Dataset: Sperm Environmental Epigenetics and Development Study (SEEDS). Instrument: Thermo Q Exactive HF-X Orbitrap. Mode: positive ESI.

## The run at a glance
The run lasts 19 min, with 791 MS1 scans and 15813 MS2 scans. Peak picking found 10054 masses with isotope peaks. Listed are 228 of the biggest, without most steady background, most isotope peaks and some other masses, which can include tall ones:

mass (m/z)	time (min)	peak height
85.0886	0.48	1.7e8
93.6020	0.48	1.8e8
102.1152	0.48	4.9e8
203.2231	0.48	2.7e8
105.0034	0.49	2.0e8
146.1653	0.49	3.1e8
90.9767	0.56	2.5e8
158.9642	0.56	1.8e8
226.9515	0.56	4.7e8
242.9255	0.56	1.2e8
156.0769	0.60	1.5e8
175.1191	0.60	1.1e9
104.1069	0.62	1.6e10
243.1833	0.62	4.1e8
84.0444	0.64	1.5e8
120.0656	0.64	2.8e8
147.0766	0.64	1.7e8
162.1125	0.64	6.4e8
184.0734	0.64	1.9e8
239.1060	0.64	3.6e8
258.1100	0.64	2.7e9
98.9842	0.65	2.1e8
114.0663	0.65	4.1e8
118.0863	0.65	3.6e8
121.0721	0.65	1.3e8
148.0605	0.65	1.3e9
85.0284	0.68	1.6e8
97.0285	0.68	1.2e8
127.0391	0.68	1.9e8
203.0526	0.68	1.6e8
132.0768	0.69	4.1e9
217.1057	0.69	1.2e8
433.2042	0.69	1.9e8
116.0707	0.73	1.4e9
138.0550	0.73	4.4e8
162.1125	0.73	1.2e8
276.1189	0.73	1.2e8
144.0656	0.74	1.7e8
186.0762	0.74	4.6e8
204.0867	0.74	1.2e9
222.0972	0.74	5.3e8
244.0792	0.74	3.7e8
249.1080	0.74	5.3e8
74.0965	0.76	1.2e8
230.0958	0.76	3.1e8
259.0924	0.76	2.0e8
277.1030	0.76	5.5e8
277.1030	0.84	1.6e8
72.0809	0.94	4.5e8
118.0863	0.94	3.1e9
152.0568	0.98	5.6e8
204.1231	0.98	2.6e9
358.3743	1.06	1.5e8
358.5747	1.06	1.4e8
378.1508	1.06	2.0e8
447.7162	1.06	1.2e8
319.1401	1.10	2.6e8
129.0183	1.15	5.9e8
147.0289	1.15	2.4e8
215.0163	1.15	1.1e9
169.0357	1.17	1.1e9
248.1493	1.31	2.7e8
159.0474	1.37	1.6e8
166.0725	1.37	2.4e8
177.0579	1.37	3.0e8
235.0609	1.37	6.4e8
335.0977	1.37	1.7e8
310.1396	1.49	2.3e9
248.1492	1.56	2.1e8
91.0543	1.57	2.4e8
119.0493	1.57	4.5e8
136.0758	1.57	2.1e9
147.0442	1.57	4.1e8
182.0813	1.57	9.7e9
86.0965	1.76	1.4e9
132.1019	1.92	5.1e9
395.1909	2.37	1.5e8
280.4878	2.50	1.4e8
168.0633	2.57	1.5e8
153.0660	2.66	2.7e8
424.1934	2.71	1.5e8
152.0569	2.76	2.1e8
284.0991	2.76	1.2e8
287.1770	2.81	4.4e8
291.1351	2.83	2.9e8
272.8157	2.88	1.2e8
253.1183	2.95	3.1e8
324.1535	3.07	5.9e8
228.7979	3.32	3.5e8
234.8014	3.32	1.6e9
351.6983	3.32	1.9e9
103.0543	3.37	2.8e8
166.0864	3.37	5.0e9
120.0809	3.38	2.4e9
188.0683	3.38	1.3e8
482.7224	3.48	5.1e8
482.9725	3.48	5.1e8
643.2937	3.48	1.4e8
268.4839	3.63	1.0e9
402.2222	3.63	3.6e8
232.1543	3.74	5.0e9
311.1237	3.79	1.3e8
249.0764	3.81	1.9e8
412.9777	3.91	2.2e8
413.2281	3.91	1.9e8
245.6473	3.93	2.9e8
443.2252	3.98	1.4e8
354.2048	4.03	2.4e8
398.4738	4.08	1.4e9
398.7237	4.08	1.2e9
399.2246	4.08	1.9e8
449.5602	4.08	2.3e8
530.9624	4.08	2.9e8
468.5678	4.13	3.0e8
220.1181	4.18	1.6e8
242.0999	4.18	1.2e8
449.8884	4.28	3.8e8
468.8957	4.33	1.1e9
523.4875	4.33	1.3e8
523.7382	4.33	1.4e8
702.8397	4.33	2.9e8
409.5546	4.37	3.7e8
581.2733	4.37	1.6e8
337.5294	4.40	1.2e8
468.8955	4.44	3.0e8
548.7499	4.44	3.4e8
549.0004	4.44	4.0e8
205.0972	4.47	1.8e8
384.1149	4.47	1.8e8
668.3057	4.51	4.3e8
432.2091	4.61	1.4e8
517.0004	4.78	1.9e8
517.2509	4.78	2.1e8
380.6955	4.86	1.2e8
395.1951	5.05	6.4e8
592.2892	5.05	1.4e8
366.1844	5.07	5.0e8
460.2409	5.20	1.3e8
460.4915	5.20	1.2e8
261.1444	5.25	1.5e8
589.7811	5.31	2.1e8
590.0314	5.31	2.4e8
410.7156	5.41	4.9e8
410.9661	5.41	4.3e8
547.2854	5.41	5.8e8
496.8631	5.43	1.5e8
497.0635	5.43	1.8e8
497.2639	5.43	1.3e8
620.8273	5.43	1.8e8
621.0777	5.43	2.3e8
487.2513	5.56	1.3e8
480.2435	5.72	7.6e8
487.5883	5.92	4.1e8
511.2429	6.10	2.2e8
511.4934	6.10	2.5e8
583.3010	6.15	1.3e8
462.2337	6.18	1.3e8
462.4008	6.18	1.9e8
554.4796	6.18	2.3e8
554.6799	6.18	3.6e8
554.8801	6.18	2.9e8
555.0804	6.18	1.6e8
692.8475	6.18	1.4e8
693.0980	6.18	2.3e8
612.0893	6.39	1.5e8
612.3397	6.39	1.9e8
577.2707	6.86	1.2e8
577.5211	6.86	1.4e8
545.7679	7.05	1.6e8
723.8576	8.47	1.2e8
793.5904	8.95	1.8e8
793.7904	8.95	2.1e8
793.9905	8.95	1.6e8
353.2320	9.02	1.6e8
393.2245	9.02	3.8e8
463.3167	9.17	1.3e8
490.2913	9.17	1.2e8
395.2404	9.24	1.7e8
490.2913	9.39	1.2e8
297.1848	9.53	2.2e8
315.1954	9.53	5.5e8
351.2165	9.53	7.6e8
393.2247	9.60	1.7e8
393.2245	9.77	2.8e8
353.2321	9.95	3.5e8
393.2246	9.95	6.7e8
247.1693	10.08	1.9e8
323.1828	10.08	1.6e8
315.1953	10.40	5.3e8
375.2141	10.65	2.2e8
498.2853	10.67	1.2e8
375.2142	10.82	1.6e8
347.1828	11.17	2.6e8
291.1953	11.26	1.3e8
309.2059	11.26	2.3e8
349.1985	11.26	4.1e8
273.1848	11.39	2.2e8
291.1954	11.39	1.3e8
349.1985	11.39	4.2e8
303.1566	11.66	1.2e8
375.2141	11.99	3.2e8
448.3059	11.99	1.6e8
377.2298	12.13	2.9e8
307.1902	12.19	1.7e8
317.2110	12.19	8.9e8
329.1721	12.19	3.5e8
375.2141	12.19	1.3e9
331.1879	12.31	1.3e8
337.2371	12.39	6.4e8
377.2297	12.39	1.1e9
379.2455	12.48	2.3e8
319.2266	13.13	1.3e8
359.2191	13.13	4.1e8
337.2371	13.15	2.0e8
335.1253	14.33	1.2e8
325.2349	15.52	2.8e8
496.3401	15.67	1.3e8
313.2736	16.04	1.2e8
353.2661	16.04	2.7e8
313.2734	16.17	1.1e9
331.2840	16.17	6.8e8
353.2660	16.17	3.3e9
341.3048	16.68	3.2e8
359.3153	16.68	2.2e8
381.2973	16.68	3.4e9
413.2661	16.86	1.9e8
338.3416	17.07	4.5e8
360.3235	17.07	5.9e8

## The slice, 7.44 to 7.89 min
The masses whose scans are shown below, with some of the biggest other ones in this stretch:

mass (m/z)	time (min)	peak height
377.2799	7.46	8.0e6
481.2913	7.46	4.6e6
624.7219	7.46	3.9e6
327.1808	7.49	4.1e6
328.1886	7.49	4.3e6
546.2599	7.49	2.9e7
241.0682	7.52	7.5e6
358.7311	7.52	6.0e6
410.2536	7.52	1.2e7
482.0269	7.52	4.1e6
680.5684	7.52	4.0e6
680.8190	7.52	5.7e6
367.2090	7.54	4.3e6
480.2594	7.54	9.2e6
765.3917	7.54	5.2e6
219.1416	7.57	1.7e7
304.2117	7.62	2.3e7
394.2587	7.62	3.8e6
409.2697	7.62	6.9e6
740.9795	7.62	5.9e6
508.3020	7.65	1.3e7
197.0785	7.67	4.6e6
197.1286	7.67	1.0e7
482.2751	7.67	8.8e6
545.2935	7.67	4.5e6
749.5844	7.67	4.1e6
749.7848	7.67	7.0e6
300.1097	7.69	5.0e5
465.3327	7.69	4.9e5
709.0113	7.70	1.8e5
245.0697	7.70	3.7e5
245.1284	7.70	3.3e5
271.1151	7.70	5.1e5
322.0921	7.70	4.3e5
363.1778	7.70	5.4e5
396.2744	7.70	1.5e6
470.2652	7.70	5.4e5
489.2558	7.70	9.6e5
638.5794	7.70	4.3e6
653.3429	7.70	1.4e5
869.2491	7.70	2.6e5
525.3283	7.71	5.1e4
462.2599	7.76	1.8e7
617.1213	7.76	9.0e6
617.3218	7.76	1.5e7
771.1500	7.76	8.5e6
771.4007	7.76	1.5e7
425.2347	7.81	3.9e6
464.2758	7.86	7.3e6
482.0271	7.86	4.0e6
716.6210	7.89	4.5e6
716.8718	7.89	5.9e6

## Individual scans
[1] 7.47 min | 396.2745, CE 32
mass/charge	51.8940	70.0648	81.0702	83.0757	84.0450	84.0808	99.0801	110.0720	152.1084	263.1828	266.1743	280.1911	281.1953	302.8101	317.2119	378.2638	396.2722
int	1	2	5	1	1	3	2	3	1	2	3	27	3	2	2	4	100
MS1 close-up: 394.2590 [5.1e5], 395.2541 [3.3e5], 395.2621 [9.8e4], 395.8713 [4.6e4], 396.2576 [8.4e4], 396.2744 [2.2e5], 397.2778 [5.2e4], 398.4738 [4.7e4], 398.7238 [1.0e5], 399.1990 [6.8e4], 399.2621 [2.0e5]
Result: Precursor loses H2O to 378.2638. Ranked ion formulas (unconfirmed): C22H38NO5+ 0.96. If right, neutral C22H37NO5, [M+H]+. Under C22H38NO5+: fragment formulas: 378.2638 C22H36NO4+, 317.2119 C20H29O3+, 280.1911 C16H26NO3+, 99.0801 C6H11O+, 84.0808 C5H10N+, 84.0450 C4H6NO+, 81.0702 C6H9+, 70.0648 C4H8N+.

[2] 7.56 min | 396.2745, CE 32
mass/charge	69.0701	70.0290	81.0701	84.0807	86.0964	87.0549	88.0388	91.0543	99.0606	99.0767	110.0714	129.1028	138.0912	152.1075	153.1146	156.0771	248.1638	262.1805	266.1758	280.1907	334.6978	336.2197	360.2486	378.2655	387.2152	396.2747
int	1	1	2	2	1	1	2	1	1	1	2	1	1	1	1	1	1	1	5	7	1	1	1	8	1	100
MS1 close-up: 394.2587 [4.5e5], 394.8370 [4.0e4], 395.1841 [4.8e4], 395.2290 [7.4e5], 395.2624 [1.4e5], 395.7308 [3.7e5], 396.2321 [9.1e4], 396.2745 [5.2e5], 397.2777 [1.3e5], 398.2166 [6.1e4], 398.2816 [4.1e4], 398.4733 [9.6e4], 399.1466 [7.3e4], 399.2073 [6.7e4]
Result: Ion formula C22H38NO5+; adduct and structure open. (p = 0.98).
Fragment ions: m/z 69.0701 C5H9+ | m/z 70.0290 C3H4NO+ | m/z 81.0701 C6H9+ | m/z 84.0807 C5H10N+ | m/z 86.0964 C5H12N+ | m/z 88.0388 C3H6NO2+ | m/z 91.0543 C7H7+ | m/z 138.0912 C8H12NO+ | m/z 152.1075 C9H14NO+ | m/z 262.1805 C16H24NO2+ (C6H14O3 lost) | m/z 266.1758 C15H24NO3+ (C7H14O2 lost) | m/z 280.1907 C16H26NO3+ (C6H12O2 lost) | m/z 378.2655 C22H36NO4+ (H2O lost) | m/z 396.2747 C22H38NO5+ (precursor)

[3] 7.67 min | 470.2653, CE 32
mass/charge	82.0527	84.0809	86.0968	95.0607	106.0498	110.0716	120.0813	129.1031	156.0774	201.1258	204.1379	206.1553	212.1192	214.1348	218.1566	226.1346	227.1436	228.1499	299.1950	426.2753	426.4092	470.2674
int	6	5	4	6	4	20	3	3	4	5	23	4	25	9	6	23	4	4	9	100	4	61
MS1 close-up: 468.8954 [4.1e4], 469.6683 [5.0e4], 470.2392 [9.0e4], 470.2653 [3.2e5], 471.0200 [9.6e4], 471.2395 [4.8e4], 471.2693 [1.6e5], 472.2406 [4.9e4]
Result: Ion formula probably C26H36N3O5+. (p = 0.82).
Fragment ions: m/z 84.0809 C5H10N+ | m/z 86.0968 C5H12N+ | m/z 95.0607 C5H7N2+ | m/z 106.0498 C3H8NO3+ | m/z 110.0716 C5H8N3+ | m/z 204.1379 C13H18NO+ | m/z 212.1192 C13H14N3+ | m/z 214.1348 C13H16N3+ | m/z 226.1346 C14H16N3+ | m/z 228.1499 C14H18N3+ | m/z 426.2753 C25H36N3O3+ (CO2 lost) | m/z 470.2674 C26H36N3O5+ (precursor)

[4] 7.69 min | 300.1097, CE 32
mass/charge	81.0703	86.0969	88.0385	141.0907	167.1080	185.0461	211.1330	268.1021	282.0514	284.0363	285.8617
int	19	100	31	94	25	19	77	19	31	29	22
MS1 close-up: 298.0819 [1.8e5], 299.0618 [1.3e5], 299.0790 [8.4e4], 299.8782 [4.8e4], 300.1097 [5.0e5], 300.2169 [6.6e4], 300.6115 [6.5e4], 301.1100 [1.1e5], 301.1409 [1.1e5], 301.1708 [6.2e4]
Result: Small ions: 141.0907 C8H13O2+, 86.0969 C5H12N+, 81.0703 C6H9+.

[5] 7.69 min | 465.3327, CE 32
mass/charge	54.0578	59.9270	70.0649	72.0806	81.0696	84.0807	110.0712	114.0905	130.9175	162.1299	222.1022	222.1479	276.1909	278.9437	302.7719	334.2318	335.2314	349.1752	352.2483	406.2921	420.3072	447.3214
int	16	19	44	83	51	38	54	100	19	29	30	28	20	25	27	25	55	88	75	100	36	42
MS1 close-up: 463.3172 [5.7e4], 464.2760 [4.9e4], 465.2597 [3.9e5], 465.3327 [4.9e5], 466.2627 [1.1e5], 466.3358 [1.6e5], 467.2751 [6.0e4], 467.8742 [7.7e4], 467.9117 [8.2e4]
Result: Precursor loses H2O to 447.3214. Small ions: 110.0712 C5H8N3+, 84.0807 C5H10N+, 81.0696 C6H9+, 72.0806 C4H10N+, 70.0649 C4H8N+.

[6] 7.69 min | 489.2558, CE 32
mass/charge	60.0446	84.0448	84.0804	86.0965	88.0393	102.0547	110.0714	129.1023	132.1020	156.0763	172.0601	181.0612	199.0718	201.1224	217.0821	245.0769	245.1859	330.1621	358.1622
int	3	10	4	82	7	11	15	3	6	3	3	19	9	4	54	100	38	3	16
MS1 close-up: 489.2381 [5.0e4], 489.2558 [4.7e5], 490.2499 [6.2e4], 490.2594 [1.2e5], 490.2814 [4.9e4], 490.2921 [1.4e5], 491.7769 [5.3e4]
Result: C21H37N4O9+; most likely C21H36N4O9 as [M+H]+. No structure assigned. (p = 0.99). Class: Polypeptides.
Fragment ions: m/z 84.0448 C4H6NO+ | m/z 84.0804 C5H10N+ | m/z 86.0965 C5H12N+ | m/z 88.0393 C3H6NO2+ | m/z 102.0547 C4H8NO2+ | m/z 110.0714 C5H8N3+ | m/z 132.1020 C6H14NO2+ | m/z 181.0612 C8H9N2O3+ | m/z 199.0718 C8H11N2O4+ | m/z 217.0821 C8H13N2O5+ | m/z 245.0769 C9H13N2O6+ | m/z 245.1859 C12H25N2O3+ | m/z 358.1622 C15H24N3O7+ (C6H13NO2 lost)

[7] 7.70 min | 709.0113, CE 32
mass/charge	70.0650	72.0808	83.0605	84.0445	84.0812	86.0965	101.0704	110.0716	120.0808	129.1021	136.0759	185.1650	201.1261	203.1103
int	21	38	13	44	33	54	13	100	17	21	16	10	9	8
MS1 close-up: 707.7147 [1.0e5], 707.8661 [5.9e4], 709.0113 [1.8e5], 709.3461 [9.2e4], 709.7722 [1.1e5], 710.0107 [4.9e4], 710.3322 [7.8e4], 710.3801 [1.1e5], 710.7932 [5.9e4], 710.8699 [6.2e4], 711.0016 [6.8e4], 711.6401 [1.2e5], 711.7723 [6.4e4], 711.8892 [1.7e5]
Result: Small ions: 136.0759 C8H10NO+, 129.1021 C6H13N2O+, 120.0808 C8H10N+, 110.0716 C5H8N3+, 86.0965 C5H12N+, 84.0812 C5H10N+, 84.0445 C4H6NO+, 83.0605 C4H7N2+, 72.0808 C4H10N+, 70.0650 C4H8N+.

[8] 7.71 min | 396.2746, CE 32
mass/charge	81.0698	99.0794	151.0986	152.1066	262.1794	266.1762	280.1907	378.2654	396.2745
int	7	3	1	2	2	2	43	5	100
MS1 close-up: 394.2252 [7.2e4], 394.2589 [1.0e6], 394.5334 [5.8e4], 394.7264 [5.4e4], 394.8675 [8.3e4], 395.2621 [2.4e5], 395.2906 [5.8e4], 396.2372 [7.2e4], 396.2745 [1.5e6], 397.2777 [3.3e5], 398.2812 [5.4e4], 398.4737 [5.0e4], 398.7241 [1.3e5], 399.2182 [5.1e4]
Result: Ion formula probably C22H38NO5+. (p = 0.66).
Fragment ions: m/z 81.0698 C6H9+ | m/z 152.1066 C9H14NO+ | m/z 266.1762 C15H24NO3+ (C7H14O2 lost) | m/z 280.1907 C16H26NO3+ (C6H12O2 lost) | m/z 378.2654 C22H36NO4+ (H2O lost) | m/z 396.2745 C22H38NO5+ (precursor)

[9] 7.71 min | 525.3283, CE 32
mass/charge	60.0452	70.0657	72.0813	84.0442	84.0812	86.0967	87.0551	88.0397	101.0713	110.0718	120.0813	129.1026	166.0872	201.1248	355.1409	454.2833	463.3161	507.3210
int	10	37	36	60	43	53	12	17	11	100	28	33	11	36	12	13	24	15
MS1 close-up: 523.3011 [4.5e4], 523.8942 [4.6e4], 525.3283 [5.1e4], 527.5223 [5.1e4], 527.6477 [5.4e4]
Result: Ion formula C26H45N4O7+; adduct and structure open. This ion alone may not settle the call. (p = 0.96).
Fragment ions: m/z 60.0452 C2H6NO+ | m/z 70.0657 C4H8N+ | m/z 72.0813 C4H10N+ | m/z 84.0442 C4H6NO+ | m/z 84.0812 C5H10N+ | m/z 86.0967 C5H12N+ | m/z 87.0551 C3H7N2O+ | m/z 88.0397 C3H6NO2+ | m/z 101.0713 C4H9N2O+ | m/z 110.0718 C5H8N3+ | m/z 120.0813 C8H10N+ | m/z 129.1026 C6H13N2O+ | m/z 166.0872 C9H12NO2+

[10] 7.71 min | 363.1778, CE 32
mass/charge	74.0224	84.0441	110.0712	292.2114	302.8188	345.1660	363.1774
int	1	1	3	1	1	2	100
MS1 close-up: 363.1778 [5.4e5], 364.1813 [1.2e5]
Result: Ion formula probably C18H28NaO6+. This scan alone may not settle the call.

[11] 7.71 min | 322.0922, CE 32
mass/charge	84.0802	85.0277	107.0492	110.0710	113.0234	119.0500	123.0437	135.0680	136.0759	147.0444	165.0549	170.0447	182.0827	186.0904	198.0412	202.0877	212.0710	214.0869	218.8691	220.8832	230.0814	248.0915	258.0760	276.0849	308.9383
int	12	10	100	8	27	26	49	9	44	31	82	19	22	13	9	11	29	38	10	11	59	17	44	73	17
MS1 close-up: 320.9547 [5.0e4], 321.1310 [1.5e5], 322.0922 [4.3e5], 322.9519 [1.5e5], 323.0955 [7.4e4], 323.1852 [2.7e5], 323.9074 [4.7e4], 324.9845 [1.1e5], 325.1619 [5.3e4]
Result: C15H16NO7+; most likely C15H15NO7 as [M+H]+. No structure assigned. (p = 0.89). Class: Carboxylic acids and derivatives.
Fragment ions: m/z 84.0802 C5H10N+ | m/z 85.0277 C4H5O2+ | m/z 107.0492 C7H7O+ | m/z 113.0234 C5H5O3+ | m/z 119.0500 C8H7O+ | m/z 123.0437 C7H7O2+ (C8H9NO5 lost) | m/z 136.0759 C8H10NO+ (C7H6O6 lost) | m/z 147.0444 C9H7O2+ (C6H9NO5 lost) | m/z 165.0549 C9H9O3+ (C6H7NO4 lost) | m/z 170.0447 C7H8NO4+ (C8H8O3 lost) | m/z 212.0710 C13H10NO2+ (C2H6O5 lost) | m/z 214.0869 C13H12NO2+ (C2H4O5 lost) | m/z 230.0814 C13H12NO3+ (C2H4O4 lost) | m/z 248.0915 C13H14NO4+ (C2H2O3 lost) | m/z 258.0760 C14H12NO4+ (CH2O2 + H2O lost)

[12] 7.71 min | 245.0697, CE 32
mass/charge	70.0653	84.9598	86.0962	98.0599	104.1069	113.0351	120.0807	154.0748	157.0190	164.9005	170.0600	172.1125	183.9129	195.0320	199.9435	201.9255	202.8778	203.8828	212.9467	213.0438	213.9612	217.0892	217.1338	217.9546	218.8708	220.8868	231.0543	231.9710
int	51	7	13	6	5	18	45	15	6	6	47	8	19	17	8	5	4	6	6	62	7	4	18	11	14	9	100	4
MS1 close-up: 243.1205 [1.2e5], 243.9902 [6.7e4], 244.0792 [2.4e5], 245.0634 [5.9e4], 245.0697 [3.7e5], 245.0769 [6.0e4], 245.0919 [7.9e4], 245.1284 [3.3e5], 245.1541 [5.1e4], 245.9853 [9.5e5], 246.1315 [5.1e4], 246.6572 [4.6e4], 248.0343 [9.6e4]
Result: Precursor loses CH4O to 213.0438. Small ions: 120.0807 C8H10N+, 113.0351 C4H5N2O2+, 98.0599 C5H8NO+, 86.0962 C5H12N+, 70.0653 C4H8N+. The spectrum may be mixed.

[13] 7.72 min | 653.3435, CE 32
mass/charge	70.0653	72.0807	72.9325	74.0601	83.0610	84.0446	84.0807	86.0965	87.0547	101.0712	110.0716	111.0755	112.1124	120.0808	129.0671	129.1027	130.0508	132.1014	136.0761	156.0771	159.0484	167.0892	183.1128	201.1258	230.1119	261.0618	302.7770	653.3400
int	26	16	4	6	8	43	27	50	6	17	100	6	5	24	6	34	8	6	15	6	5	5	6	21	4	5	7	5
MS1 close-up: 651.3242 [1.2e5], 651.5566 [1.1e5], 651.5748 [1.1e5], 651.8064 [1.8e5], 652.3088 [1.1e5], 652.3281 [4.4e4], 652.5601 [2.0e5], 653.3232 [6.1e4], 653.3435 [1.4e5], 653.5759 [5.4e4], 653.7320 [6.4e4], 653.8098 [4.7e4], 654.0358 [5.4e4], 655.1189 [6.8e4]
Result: Small ions: 156.0771 C6H10N3O2+, 136.0761 C8H10NO+, 129.1027 C6H13N2O+, 120.0808 C8H10N+, 112.1124 C7H14N+, 110.0716 C5H8N3+, 101.0712 C4H9N2O+, 86.0965 C5H12N+, 84.0807 C5H10N+, 84.0446 C4H6NO+, 83.0610 C4H7N2+, 74.0601 C3H8NO+, 72.0807 C4H10N+, 70.0653 C4H8N+. The spectrum may be mixed.

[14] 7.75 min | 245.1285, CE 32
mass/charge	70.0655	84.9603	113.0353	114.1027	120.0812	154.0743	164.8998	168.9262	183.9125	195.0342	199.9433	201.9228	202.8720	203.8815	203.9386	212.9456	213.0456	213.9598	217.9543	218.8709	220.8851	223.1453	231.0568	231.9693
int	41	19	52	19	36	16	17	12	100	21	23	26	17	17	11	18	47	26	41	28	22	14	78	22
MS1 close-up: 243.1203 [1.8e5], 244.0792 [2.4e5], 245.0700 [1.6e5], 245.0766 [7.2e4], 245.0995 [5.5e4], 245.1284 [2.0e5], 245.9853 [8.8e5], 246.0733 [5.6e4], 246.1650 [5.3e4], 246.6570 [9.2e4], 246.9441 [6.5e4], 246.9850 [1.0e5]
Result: Ion formula probably C14H17N2O2+. Much of the strong signal is not assigned to this ion. The spectrum may be mixed.

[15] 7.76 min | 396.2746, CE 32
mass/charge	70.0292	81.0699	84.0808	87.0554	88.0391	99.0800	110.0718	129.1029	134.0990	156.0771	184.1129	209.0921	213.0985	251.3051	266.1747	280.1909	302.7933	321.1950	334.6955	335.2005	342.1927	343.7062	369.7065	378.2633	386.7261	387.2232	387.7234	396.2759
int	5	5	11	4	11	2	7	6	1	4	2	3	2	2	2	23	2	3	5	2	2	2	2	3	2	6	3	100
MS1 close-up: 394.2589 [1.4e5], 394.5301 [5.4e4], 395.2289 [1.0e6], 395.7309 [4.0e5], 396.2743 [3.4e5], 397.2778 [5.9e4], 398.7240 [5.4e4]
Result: Ion formula probably C22H38NO5+. (p = 0.81) The spectrum may be mixed.
Fragment ions: m/z 70.0292 C3H4NO+ | m/z 81.0699 C6H9+ | m/z 84.0808 C5H10N+ | m/z 88.0391 C3H6NO2+ | m/z 99.0800 C6H11O+ | m/z 184.1129 C13H14N+ | m/z 266.1747 C15H24NO3+ (C7H14O2 lost) | m/z 280.1909 C16H26NO3+ (C6H12O2 lost) | m/z 321.1950 C18H27NO4+• | m/z 378.2633 C22H36NO4+ (H2O lost) | m/z 396.2759 C22H38NO5+ (precursor)
Possible structures for C22H37NO5 [M+H]+ (probability): Prostaglandin H2-ethanolamine, CCCCCC(O)C=CC1C2CC(OO2)C1CC=CCCCC(=O)NCCO, p=38% | other, p=62%

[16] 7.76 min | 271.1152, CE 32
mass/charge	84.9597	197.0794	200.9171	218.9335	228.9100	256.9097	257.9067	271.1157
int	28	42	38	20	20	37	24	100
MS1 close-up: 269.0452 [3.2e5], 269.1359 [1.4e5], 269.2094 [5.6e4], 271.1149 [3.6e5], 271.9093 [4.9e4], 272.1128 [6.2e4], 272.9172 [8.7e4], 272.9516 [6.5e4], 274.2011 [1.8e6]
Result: Ion formula probably C11H20NaO6+. This ion alone may not settle the call. Much of the strong signal is not assigned to this ion.

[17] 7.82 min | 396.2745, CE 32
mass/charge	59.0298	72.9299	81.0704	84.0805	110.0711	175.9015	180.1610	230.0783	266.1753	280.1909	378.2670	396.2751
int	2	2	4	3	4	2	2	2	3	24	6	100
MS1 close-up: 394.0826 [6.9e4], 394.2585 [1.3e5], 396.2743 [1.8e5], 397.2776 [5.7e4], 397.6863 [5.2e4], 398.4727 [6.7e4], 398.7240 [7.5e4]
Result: Ion formula probably C22H38NO5+. This scan alone may not settle the call. (p = 0.79).
Fragment ions: m/z 81.0704 C6H9+ | m/z 84.0805 C5H10N+ | m/z 266.1753 C15H24NO3+ (C7H14O2 lost) | m/z 280.1909 C16H26NO3+ (C6H12O2 lost) | m/z 396.2751 C22H38NO5+ (precursor)
Possible structures for C22H37NO5 [M+H]+ (probability): Prostaglandin H2-ethanolamine, CCCCCC(O)C=CC1C2CC(OO2)C1CC=CCCCC(=O)NCCO, p=28% | other, p=72%

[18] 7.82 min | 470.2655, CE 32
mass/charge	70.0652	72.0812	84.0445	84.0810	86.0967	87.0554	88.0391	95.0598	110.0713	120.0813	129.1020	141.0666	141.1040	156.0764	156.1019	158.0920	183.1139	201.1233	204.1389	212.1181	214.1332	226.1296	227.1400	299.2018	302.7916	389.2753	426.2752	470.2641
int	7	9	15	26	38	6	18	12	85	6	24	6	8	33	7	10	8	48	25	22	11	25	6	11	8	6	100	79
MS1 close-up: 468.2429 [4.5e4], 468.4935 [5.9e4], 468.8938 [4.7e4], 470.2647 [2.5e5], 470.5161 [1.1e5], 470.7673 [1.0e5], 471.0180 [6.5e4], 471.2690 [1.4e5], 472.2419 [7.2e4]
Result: Ion formula probably C26H36N3O5+. This scan alone may not settle the call. (p = 0.81) The spectrum may be mixed.
Fragment ions: m/z 70.0652 C4H8N+ | m/z 72.0812 C4H10N+ | m/z 84.0445 C4H6NO+ | m/z 84.0810 C5H10N+ | m/z 86.0967 C5H12N+ | m/z 87.0554 C3H7N2O+ | m/z 88.0391 C3H6NO2+ | m/z 95.0598 C5H7N2+ | m/z 110.0713 C5H8N3+ | m/z 120.0813 C8H10N+ | m/z 129.1020 C6H13N2O+ | m/z 141.0666 C6H9N2O2+ | m/z 156.0764 C6H10N3O2+ | m/z 156.1019 C8H14NO2+ | m/z 158.0920 C6H12N3O2+ | m/z 183.1139 C9H15N2O2+ | m/z 201.1233 C9H17N2O3+ | m/z 204.1389 C13H18NO+ | m/z 212.1181 C13H14N3+ | m/z 214.1332 C13H16N3+ | m/z 227.1400 C11H19N2O3+ | m/z 299.2018 C20H27O2+ (C6H9N3O3 lost) | m/z 426.2752 C25H36N3O3+ (CO2 lost) | m/z 470.2641 C26H36N3O5+ (precursor)

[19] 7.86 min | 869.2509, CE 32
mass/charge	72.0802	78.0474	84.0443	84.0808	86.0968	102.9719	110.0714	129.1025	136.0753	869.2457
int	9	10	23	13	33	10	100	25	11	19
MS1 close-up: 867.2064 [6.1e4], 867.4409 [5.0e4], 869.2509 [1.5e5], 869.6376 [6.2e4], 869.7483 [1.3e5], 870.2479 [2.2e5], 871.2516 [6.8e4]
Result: Small ions: 129.1025 C6H13N2O+, 110.0714 C5H8N3+, 86.0968 C5H12N+, 84.0808 C5H10N+, 84.0443 C4H6NO+. The spectrum may be mixed.

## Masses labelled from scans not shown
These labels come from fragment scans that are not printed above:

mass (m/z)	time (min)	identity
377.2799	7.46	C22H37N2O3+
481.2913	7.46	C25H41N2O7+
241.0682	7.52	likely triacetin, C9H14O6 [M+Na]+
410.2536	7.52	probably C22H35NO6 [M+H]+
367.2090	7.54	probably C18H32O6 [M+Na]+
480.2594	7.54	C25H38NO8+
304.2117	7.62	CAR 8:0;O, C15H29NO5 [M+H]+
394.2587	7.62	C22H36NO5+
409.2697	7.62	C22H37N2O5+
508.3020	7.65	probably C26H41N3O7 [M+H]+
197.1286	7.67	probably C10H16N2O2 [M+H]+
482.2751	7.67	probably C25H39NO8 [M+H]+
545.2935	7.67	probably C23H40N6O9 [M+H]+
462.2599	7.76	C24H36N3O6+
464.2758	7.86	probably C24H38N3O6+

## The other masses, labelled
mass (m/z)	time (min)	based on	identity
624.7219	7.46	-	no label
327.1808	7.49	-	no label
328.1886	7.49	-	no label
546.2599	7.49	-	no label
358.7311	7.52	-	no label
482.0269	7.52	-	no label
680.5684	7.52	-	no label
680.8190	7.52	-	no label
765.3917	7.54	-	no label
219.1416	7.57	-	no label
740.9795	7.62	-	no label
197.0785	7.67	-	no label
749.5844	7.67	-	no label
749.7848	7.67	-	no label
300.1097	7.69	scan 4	no label
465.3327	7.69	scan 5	no label
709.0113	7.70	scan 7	no label
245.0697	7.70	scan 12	no label
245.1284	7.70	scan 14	tentatively C14H17N2O2+ (the spectrum may be mixed)
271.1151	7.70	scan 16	tentatively C11H20NaO6+ (the spectrum may be mixed)
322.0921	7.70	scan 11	probably C15H15NO7 [M+H]+
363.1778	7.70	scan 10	tentatively C18H28NaO6+
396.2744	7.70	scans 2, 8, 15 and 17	C22H38NO5+
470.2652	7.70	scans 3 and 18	tentatively C26H36N3O5+
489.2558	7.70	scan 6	probably C21H36N4O9 [M+H]+
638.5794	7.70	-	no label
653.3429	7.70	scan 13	no label
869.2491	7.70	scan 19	no label
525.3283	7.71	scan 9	probably C26H45N4O7+
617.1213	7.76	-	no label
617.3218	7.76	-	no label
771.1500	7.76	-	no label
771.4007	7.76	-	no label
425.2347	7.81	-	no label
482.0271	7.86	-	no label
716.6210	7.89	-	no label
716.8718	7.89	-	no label